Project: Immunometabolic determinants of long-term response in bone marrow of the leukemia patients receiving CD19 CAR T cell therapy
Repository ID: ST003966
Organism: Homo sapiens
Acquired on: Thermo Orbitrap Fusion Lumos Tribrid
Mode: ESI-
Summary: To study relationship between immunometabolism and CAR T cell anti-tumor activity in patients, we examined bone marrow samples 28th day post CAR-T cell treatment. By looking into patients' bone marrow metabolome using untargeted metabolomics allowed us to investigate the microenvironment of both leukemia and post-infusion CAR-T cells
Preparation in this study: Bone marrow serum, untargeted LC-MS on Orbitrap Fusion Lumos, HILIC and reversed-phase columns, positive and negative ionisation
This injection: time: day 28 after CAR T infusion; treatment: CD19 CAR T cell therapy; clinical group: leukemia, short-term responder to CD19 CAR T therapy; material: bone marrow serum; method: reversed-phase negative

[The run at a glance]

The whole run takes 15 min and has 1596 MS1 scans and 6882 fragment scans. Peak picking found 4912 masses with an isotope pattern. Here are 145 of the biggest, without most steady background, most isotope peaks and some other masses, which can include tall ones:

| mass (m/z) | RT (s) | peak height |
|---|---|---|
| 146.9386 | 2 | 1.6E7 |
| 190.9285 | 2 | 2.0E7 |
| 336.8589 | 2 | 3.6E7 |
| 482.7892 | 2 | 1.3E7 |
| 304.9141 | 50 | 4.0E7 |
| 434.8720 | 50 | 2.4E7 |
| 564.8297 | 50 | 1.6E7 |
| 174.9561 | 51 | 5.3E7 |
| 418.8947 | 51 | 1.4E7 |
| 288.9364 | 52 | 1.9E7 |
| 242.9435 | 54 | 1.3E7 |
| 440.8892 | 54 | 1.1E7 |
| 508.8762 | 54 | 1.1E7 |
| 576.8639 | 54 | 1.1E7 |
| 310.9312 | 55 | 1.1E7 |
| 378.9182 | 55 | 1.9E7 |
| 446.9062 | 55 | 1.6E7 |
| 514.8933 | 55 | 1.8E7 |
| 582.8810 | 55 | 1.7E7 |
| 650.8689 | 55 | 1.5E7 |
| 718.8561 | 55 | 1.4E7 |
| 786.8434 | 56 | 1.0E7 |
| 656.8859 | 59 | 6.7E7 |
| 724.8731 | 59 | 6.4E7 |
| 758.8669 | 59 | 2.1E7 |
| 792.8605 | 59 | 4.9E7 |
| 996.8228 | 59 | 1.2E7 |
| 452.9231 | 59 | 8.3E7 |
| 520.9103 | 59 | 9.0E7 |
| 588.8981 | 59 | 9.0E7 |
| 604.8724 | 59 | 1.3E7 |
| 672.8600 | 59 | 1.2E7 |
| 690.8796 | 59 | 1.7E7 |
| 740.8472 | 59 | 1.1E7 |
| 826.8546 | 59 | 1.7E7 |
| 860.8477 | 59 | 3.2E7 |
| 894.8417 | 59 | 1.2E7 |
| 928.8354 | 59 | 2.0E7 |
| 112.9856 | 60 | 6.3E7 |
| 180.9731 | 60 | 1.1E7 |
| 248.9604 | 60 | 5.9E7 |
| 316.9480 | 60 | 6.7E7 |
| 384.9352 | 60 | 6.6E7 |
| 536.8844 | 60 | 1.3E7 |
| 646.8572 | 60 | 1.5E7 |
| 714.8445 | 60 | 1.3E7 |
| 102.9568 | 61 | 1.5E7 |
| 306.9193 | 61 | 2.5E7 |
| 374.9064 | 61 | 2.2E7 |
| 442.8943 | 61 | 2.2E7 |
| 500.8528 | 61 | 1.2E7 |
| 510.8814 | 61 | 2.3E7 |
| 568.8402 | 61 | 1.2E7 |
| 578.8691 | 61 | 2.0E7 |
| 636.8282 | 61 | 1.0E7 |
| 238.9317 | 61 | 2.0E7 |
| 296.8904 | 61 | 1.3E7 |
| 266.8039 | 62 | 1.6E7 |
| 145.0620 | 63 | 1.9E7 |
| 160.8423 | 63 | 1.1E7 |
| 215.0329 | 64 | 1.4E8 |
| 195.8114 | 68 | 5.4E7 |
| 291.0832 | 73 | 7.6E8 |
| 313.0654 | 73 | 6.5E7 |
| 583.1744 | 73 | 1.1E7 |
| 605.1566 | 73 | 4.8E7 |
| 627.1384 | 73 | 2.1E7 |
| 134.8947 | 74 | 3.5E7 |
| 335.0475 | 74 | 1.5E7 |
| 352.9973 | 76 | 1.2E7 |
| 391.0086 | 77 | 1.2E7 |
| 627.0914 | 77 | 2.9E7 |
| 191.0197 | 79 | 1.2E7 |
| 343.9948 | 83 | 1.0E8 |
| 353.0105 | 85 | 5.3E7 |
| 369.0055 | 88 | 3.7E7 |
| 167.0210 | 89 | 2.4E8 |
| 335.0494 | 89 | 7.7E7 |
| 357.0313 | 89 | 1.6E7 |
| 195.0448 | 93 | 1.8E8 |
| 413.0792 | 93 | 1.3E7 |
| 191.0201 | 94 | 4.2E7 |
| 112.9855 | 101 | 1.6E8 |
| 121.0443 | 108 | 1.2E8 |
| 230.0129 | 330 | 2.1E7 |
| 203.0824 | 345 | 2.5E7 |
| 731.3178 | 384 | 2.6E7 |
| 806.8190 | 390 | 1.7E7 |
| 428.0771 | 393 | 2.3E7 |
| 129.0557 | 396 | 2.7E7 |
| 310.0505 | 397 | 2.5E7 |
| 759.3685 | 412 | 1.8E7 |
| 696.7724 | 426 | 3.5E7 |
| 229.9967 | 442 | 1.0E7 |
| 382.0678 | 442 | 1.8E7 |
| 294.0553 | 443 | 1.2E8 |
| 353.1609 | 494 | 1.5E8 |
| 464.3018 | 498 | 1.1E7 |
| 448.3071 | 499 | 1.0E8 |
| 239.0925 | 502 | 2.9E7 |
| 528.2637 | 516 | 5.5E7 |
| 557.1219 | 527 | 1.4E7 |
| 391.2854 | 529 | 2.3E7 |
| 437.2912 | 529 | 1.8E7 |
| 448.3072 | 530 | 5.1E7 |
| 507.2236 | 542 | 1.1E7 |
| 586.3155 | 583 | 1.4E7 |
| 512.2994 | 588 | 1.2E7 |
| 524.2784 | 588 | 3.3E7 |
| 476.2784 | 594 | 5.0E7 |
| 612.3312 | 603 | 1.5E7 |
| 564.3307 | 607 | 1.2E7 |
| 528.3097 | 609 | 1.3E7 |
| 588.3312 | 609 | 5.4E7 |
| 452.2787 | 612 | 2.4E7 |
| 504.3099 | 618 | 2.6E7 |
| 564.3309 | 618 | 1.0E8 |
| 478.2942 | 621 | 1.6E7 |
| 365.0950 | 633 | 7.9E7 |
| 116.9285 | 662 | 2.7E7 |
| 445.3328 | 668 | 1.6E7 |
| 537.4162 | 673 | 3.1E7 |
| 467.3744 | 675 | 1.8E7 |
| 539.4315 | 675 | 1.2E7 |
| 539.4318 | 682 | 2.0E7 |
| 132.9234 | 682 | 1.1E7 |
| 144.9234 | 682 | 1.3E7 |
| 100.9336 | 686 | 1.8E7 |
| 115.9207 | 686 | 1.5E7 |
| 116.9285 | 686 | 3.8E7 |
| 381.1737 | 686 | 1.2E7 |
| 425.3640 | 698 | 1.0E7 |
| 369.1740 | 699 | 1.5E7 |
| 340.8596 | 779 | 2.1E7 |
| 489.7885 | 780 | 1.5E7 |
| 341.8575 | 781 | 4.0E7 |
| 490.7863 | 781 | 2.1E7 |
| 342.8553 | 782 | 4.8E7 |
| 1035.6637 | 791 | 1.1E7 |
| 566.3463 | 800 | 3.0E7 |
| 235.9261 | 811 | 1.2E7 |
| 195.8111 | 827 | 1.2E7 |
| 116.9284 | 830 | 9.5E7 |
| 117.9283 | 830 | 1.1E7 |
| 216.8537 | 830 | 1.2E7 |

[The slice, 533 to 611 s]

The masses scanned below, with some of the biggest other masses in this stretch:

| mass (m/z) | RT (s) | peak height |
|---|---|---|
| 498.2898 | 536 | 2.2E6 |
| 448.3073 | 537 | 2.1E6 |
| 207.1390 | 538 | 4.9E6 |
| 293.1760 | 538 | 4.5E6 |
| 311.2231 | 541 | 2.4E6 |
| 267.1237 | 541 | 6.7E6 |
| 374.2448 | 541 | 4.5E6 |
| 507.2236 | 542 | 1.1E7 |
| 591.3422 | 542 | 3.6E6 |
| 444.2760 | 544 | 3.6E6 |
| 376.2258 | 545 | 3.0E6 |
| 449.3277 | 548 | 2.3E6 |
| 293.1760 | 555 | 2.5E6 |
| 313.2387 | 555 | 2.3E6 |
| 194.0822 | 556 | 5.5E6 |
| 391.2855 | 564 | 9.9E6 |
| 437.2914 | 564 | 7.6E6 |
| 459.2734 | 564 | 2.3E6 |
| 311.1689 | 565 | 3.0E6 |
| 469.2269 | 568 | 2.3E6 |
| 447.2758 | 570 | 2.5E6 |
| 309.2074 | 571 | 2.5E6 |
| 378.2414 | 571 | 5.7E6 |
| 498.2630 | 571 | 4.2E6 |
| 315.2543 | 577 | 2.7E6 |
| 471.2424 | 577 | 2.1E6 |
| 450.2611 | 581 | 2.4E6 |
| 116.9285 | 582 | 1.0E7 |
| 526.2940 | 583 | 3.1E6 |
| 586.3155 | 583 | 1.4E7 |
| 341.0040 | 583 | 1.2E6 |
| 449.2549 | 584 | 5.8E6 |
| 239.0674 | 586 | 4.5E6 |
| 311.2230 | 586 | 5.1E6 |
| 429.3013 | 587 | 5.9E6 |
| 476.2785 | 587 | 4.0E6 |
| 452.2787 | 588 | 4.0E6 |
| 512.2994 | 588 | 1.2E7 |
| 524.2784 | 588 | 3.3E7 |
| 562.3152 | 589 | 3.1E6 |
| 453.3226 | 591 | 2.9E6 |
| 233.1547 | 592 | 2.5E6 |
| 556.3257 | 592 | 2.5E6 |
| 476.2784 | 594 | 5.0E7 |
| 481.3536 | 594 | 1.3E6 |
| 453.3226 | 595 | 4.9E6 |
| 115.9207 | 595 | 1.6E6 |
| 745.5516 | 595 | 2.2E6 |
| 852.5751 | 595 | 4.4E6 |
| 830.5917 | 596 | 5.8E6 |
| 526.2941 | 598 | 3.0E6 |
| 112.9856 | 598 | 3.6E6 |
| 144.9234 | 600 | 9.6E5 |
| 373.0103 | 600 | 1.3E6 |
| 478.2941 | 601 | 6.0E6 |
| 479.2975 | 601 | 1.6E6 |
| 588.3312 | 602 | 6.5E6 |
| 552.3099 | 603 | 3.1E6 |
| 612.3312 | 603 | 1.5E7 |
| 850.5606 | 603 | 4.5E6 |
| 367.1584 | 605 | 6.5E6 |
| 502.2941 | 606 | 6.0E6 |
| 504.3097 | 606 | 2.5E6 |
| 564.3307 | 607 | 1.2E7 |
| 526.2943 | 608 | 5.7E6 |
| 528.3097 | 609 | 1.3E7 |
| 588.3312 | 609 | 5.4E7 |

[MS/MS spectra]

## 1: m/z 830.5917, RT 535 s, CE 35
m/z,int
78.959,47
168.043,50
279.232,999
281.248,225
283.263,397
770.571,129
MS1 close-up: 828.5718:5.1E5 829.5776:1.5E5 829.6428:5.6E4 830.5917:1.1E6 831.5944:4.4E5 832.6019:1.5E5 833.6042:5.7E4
Fragments are those of a phosphatidylcholine. Mass fits PC 36:2, C44H84NO8P, as [M+HCOO]-.
Fragment ions: 283.263 C18H35O2-; 281.248 C18H33O2-; 279.232 C18H31O2-; 168.043 C4H11NO4P-; 78.959 O3P-

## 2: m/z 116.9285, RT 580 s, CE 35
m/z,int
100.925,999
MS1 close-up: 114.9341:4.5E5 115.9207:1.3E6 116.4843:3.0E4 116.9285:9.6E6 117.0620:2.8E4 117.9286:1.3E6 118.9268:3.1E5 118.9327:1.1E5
Likely inorganic or metal-containing ion.

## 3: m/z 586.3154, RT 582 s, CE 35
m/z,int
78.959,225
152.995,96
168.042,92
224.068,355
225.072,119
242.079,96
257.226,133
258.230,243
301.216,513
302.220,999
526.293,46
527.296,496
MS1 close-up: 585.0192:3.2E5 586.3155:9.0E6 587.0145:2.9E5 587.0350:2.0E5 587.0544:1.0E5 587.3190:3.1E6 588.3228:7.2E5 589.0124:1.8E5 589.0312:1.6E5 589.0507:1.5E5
Fragments are those of a lysophosphatidylcholine. Mass fits LPC 20:5, C28H48NO7P, as [M+HCOO]-.
Fragment ions: 526.293 C27H45NO7P- (loss of C2H4O2); 301.216 C20H29O2-; 257.226 C19H29-; 242.079 C7H17NO6P-; 224.068 C7H15NO5P-; 168.042 C4H11NO4P-; 152.995 C3H6O5P-; 78.959 O3P-

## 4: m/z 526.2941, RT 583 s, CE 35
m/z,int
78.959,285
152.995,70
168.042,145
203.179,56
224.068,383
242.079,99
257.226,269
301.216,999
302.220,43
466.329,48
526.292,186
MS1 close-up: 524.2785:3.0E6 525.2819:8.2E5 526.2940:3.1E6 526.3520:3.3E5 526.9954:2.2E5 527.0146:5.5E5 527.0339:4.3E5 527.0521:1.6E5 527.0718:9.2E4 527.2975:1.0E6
The ion is C27H45NO7P-.
Fragment ions: 526.292 C27H45NO7P- (precursor); 301.216 C20H29O2-; 257.226 C19H29-; 242.079 C7H17NO6P-; 224.068 C7H15NO5P-; 203.179 C15H23-; 168.042 C4H11NO4P-; 152.995 C3H6O5P-; 78.959 O3P-

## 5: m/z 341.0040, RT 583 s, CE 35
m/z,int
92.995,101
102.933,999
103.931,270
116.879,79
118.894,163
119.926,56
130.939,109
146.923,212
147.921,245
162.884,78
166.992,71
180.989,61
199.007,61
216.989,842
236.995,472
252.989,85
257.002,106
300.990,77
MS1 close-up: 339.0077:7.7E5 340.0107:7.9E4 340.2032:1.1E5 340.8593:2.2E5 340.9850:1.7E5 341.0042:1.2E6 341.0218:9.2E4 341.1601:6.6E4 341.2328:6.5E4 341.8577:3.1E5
Reads as nickel adduct ion (NiC10H11N4O6-).

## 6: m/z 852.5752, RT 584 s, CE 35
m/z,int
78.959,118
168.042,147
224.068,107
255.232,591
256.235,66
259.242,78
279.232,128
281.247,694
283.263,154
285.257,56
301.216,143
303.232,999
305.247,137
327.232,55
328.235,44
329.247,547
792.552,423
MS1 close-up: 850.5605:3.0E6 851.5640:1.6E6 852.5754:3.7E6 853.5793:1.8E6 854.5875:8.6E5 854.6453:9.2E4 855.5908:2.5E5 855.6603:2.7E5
This mass peaks at the same time as that of scan 1, and the two masses fit one molecule, C44H84NO8P, as [M+HCOO]- there and [M-H+HCOONa]- here. So this ion is probably C45H84NNaO10P-.
Fragment ions: 792.552 C45H79NO8P-; 329.247 C22H33O2-; 327.232 C22H31O2-; 305.247 C20H33O2-; 303.232 C20H31O2-; 301.216 C20H29O2-; 285.257 C21H33-; 283.263 C18H35O2-; 281.247 C18H33O2-; 279.232 C18H31O2-; 259.242 C19H31-; 255.232 C16H31O2-; 78.959 O3P-

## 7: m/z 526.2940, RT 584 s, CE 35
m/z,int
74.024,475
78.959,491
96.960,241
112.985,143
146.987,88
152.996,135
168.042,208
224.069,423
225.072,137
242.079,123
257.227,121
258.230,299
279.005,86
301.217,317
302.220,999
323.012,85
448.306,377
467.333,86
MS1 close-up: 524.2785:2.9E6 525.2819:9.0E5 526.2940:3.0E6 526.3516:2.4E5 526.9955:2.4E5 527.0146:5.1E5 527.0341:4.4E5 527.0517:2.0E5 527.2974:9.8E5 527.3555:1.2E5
Ion formula probably C27H45NO7P-.
Fragment ions: 301.217 C20H29O2-; 279.005 C12H8O6P-; 257.227 C19H29-; 242.079 C7H17NO6P-; 224.069 C7H15NO5P-; 168.042 C4H11NO4P-; 152.996 C3H6O5P-; 78.959 O3P-; 74.024 C2H4NO2-

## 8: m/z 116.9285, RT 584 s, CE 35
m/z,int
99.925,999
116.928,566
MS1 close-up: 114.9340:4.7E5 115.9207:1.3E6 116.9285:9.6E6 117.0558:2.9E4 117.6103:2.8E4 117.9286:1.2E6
Likely inorganic or metal-containing ion. A better scan would help confirm this.

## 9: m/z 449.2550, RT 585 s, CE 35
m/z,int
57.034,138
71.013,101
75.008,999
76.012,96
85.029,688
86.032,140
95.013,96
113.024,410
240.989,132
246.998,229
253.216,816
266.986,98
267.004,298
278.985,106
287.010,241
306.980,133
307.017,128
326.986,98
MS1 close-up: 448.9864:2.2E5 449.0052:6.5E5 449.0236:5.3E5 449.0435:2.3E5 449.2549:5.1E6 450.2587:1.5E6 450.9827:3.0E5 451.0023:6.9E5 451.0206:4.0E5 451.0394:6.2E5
Ion C25H37O7-, likely [M-H]- of C25H38O7; structure open. A better scan would help confirm this.
Fragment ions: 253.216 C16H29O2-; 113.024 C5H5O3-; 95.013 C5H3O2-; 85.029 C4H5O2-; 75.008 C2H3O3-; 71.013 C3H3O2-; 57.034 C3H5O-
Ranked candidates for C25H38O7 [M-H]-: CC12C=CCC1C1CCC3CC(OC4OC(C(=O)O)C(O)C(O)C4O)CCC3(C)C1CC2 36%; none of these 64%

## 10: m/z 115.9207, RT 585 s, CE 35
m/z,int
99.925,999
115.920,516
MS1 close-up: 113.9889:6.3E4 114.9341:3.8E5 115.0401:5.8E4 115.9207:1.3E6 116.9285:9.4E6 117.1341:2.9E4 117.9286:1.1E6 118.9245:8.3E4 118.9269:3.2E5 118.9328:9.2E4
Likely inorganic or metal-containing ion. A better scan would help confirm this.

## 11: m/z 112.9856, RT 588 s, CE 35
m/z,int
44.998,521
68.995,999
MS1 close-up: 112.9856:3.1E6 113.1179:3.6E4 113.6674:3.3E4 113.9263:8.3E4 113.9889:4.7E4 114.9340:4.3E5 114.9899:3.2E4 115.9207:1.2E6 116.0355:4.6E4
Likely Trifluoroacetic acid, O=C(O)C(F)(F)F (C2HF3O2, [M-H]-). Likely class: Carboxylic acids and derivatives.
Fragment ions: 68.995 CF3- (loss of CO2)
Ranked candidates for C2HF3O2 [M-H]-: Trifluoroacetic acid, O=C(O)C(F)(F)F 81%; none of these 19%

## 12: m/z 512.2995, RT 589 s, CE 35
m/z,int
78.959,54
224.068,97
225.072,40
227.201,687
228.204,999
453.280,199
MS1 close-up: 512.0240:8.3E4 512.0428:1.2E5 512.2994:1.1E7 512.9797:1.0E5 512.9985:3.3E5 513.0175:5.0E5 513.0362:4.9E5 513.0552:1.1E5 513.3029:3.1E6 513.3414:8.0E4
The ion is C23H47NO9P-. Some main peaks are unassigned, so the spectrum may be mixed.

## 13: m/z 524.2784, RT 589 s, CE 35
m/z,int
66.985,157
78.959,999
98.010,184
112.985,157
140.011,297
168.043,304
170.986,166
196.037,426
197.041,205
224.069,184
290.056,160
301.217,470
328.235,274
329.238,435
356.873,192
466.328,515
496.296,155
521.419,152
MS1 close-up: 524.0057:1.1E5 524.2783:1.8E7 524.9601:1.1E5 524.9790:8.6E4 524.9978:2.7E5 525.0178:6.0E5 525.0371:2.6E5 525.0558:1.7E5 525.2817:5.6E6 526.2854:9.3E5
Ion formula probably C27H43NO7P-.
Fragment ions: 224.069 C7H15NO5P-; 196.037 C5H11NO5P-; 168.043 C4H11NO4P-; 140.011 C2H7NO4P-; 78.959 O3P-

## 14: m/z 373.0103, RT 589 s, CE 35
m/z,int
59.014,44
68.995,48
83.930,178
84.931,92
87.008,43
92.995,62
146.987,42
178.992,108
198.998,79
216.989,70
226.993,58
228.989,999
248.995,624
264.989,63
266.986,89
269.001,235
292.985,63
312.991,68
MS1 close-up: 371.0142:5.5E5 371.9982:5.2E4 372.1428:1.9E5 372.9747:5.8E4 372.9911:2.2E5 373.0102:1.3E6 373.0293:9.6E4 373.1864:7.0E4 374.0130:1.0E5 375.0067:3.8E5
Ranked ion formulas (unconfirmed): C16H9ClF3O5-, score 0.19.

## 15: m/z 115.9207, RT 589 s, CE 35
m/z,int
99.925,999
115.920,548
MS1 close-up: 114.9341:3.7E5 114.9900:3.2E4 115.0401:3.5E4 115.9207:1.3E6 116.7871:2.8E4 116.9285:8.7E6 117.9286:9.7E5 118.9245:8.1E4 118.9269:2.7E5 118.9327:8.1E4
Likely inorganic or metal-containing ion. A better scan would help confirm this.

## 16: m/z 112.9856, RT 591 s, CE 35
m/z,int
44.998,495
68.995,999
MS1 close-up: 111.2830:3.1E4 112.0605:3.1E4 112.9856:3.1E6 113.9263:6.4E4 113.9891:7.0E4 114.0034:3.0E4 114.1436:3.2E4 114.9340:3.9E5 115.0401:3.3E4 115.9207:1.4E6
Likely Trifluoroacetic acid, O=C(O)C(F)(F)F (C2HF3O2, [M-H]-). Likely class: Carboxylic acids and derivatives.
Fragment ions: 68.995 CF3- (loss of CO2)
Ranked candidates for C2HF3O2 [M-H]-: Trifluoroacetic acid, O=C(O)C(F)(F)F 81%; none of these 19%

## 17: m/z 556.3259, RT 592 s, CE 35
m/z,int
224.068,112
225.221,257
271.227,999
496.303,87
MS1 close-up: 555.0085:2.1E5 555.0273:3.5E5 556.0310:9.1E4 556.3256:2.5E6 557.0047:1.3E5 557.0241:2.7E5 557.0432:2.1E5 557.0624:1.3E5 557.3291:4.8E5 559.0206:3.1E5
Tentatively the lipid LPC 16:0;O (C24H50NO8P, [M+HCOO]-).
Fragment ions: 496.303 C23H47NO8P- (loss of C2H4O2); 271.227 C16H31O3-; 225.221 C15H29O-; 224.068 C7H15NO5P-

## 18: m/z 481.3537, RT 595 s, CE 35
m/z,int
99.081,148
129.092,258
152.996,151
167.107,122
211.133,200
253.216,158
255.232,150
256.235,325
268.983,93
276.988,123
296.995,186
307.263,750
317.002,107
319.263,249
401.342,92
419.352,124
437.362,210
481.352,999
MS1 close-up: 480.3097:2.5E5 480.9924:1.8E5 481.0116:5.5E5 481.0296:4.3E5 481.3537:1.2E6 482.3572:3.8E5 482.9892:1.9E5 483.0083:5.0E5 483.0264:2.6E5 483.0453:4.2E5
Ion C28H49O6-, likely [M-H]- of C28H50O6; structure open. The spectrum may be mixed.
Fragment ions: 481.352 C28H49O6- (precursor); 437.362 C27H49O4- (loss of CO2); 419.352 C27H47O3- (loss of CH2O3); 319.263 C21H35O2-; 307.263 C20H35O2-; 255.232 C16H31O2-; 253.216 C16H29O2-; 211.133 C12H19O3-; 167.107 C10H15O2-; 129.092 C7H13O2-; 99.081 C6H11O-

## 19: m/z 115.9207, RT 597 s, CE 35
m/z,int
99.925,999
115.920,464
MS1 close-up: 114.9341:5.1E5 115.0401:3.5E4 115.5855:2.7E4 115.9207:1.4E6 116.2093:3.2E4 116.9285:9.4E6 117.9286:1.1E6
Likely inorganic or metal-containing ion. A better scan would help confirm this.

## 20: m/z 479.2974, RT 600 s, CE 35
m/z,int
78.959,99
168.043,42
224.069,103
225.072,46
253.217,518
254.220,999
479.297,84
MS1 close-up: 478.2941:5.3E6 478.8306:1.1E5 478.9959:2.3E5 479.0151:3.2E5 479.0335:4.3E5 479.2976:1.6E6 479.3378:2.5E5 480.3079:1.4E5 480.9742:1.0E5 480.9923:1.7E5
Ion formula probably C23H45NO7P-. The selected precursor is its M+1 isotope peak. The spectrum may be mixed.

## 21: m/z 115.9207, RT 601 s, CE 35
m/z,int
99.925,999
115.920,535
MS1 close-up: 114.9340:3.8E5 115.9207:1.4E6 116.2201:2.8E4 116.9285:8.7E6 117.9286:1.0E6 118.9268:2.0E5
Likely inorganic or metal-containing ion. A better scan would help confirm this.

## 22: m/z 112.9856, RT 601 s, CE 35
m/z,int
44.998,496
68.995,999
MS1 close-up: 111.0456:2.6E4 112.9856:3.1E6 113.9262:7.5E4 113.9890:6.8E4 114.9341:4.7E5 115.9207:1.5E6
Likely Trifluoroacetic acid, O=C(O)C(F)(F)F (C2HF3O2, [M-H]-).
Fragment ions: 68.995 CF3- (loss of CO2)
Ranked candidates for C2HF3O2 [M-H]-: Trifluoroacetic acid, O=C(O)C(F)(F)F 81%; none of these 19%

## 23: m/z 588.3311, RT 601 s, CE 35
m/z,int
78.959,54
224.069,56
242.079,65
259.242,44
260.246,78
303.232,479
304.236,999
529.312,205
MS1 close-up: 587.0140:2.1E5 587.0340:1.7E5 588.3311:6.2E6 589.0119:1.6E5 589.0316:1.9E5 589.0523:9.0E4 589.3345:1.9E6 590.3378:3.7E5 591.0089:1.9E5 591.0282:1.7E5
Ion formula probably C29H51NO9P-. Some main peaks are unassigned, so the spectrum may be mixed.

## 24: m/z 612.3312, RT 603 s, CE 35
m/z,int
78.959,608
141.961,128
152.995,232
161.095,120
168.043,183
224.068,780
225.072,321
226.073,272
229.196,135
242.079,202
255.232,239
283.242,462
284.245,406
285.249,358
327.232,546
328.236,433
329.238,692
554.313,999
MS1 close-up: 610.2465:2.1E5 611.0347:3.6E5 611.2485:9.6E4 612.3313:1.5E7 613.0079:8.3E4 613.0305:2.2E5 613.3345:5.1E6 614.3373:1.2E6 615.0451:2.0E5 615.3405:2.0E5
Ion C31H51NO9P-, likely [M+CH3COO]- of C29H48NO7P; structure open. Likely class: Glycerophospholipids. Another ion of the same compound would help confirm this.
Fragment ions: 327.232 C22H31O2-; 283.242 C21H31-; 255.232 C16H31O2-; 242.079 C7H17NO6P-; 224.068 C7H15NO5P-; 168.043 C4H11NO4P-; 161.095 C11H13O-; 152.995 C3H6O5P-; 78.959 O3P-

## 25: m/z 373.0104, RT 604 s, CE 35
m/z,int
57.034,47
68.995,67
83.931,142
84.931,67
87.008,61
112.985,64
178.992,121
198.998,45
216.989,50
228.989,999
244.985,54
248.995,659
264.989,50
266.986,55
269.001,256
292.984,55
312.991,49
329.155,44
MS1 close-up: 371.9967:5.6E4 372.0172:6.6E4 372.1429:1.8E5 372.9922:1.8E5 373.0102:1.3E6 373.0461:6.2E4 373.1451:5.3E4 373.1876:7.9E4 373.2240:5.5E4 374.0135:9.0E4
Ranked ion formulas (unconfirmed): C16H9ClF3O5-, score 0.19.

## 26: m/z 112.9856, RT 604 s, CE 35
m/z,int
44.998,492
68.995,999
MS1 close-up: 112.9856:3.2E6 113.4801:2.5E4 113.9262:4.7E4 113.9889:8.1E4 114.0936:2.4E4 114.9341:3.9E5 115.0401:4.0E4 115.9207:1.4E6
Likely Trifluoroacetic acid, O=C(O)C(F)(F)F (C2HF3O2, [M-H]-).
Fragment ions: 68.995 CF3- (loss of CO2)
Ranked candidates for C2HF3O2 [M-H]-: Trifluoroacetic acid, O=C(O)C(F)(F)F 81%; none of these 19%

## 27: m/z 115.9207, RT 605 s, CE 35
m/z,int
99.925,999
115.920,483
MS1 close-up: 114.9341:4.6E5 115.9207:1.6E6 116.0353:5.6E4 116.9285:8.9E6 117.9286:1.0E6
Likely inorganic or metal-containing ion. A better scan would help confirm this.

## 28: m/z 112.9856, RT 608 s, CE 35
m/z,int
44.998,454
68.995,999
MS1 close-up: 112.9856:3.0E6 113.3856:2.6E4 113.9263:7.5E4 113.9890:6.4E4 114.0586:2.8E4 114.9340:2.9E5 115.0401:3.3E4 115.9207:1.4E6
Likely Trifluoroacetic acid, O=C(O)C(F)(F)F (C2HF3O2, [M-H]-). Likely class: Carboxylic acids and derivatives.
Fragment ions: 68.995 CF3- (loss of CO2)
Ranked candidates for C2HF3O2 [M-H]-: Trifluoroacetic acid, O=C(O)C(F)(F)F 81%; none of these 19%

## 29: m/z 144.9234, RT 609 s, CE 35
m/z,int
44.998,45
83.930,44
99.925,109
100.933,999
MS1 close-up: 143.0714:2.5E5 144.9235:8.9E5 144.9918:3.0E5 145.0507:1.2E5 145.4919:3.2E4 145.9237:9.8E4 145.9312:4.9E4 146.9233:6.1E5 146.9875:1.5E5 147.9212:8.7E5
Likely inorganic or metal-containing ion.

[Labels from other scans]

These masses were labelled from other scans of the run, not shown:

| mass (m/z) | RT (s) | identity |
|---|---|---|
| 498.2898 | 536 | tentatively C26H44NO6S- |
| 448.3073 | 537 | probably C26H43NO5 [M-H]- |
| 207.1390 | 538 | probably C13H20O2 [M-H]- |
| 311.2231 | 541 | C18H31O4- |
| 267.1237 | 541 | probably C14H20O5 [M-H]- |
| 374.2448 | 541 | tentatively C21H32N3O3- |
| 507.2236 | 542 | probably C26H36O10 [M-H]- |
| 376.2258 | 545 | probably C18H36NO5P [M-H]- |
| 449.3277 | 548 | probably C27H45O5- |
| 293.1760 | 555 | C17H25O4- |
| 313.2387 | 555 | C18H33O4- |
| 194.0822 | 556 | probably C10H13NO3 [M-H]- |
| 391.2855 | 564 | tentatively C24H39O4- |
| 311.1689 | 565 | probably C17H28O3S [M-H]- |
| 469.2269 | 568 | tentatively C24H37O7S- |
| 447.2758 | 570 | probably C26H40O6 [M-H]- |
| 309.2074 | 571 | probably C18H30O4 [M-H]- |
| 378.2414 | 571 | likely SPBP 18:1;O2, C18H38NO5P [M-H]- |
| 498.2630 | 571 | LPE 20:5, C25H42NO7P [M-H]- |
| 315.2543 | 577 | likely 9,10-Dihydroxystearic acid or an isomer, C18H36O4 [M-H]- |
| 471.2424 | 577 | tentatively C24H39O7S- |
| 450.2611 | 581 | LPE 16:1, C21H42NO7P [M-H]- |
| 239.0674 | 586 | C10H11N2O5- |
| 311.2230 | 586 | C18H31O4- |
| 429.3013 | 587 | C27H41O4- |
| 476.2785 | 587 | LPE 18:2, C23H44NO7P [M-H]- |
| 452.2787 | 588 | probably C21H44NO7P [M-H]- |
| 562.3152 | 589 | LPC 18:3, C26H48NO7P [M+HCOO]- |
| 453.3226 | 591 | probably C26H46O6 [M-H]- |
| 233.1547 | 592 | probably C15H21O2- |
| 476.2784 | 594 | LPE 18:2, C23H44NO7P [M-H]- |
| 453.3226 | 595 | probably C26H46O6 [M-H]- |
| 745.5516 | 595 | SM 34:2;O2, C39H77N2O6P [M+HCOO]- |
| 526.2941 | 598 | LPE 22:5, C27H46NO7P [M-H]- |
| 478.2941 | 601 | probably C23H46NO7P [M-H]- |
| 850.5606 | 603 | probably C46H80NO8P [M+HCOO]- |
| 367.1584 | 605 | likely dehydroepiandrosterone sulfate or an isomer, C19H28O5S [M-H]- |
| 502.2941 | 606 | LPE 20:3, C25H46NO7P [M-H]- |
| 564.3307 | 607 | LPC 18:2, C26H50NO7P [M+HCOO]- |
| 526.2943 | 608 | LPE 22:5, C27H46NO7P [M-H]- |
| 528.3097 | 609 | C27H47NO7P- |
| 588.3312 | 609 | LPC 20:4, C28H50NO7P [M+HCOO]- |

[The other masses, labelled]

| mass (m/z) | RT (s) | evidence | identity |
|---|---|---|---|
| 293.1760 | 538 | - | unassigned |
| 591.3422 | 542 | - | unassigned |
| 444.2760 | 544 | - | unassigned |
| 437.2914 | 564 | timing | probably [M+HCOO]- of the molecule that gives 391.2855 (tentatively C24H40O4) |
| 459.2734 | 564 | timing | probably [M-H+HCOONa]- of the molecule that gives 391.2855 (tentatively C24H40O4) |
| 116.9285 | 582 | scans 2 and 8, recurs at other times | probably an inorganic or metal-containing ion (perhaps background, or a peak's tail) |
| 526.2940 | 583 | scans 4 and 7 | C27H45NO7P- |
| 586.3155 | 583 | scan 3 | LPC 20:5, C28H48NO7P [M+HCOO]- |
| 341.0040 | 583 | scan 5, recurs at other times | probably a nickel adduct ion (perhaps background, or a peak's tail) |
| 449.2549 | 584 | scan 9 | probably C25H38O7 [M-H]- |
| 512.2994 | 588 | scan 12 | probably C23H47NO9P- (the spectrum may be mixed) |
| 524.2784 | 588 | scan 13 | tentatively C27H43NO7P- |
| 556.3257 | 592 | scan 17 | tentatively LPC 16:0;O, C24H50NO8P [M+HCOO]- |
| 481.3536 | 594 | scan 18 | probably C28H50O6 [M-H]- (the spectrum may be mixed) |
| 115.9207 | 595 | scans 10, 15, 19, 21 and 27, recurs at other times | probably an inorganic or metal-containing ion (perhaps background, or a peak's tail) |
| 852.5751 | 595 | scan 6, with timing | probably [M-H+HCOONa]- of the molecule that gives 830.5917 (PC 36:2) |
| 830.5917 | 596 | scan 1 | PC 36:2, C44H84NO8P [M+HCOO]- |
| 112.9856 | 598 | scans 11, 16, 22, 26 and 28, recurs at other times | likely Trifluoroacetic acid, C2HF3O2 [M-H]-, usually a lab contaminant (perhaps background, or a peak's tail) |
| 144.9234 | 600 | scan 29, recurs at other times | probably an inorganic or metal-containing ion (perhaps background, or a peak's tail) |
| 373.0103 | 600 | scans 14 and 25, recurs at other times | unassigned (perhaps background, or a peak's tail) |
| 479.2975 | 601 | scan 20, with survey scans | probably an isotope peak of 478.2941 |
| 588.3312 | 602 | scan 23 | tentatively C29H51NO9P- (the spectrum may be mixed) |
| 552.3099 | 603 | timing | probably [M-H]- of the molecule that gives 612.3312 (C29H48NO7P) |
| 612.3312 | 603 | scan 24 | probably C29H48NO7P [M+CH3COO]- |
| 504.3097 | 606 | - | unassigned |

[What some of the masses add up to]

- At 564 s, 3 masses probably come from one molecule, C24H40O4: 391.2855 [M-H]-, 437.2914 [M+HCOO]- and 459.2734 [M-H+HCOONa]-.
- At 596 s, 2 masses probably come from one molecule, PC 36:2 (C44H84NO8P): 830.5917 [M+HCOO]- and 852.5751 [M-H+HCOONa]-.
- At 603 s, 2 masses probably come from one molecule, C29H48NO7P: 612.3312 [M+CH3COO]- and 552.3099 [M-H]-.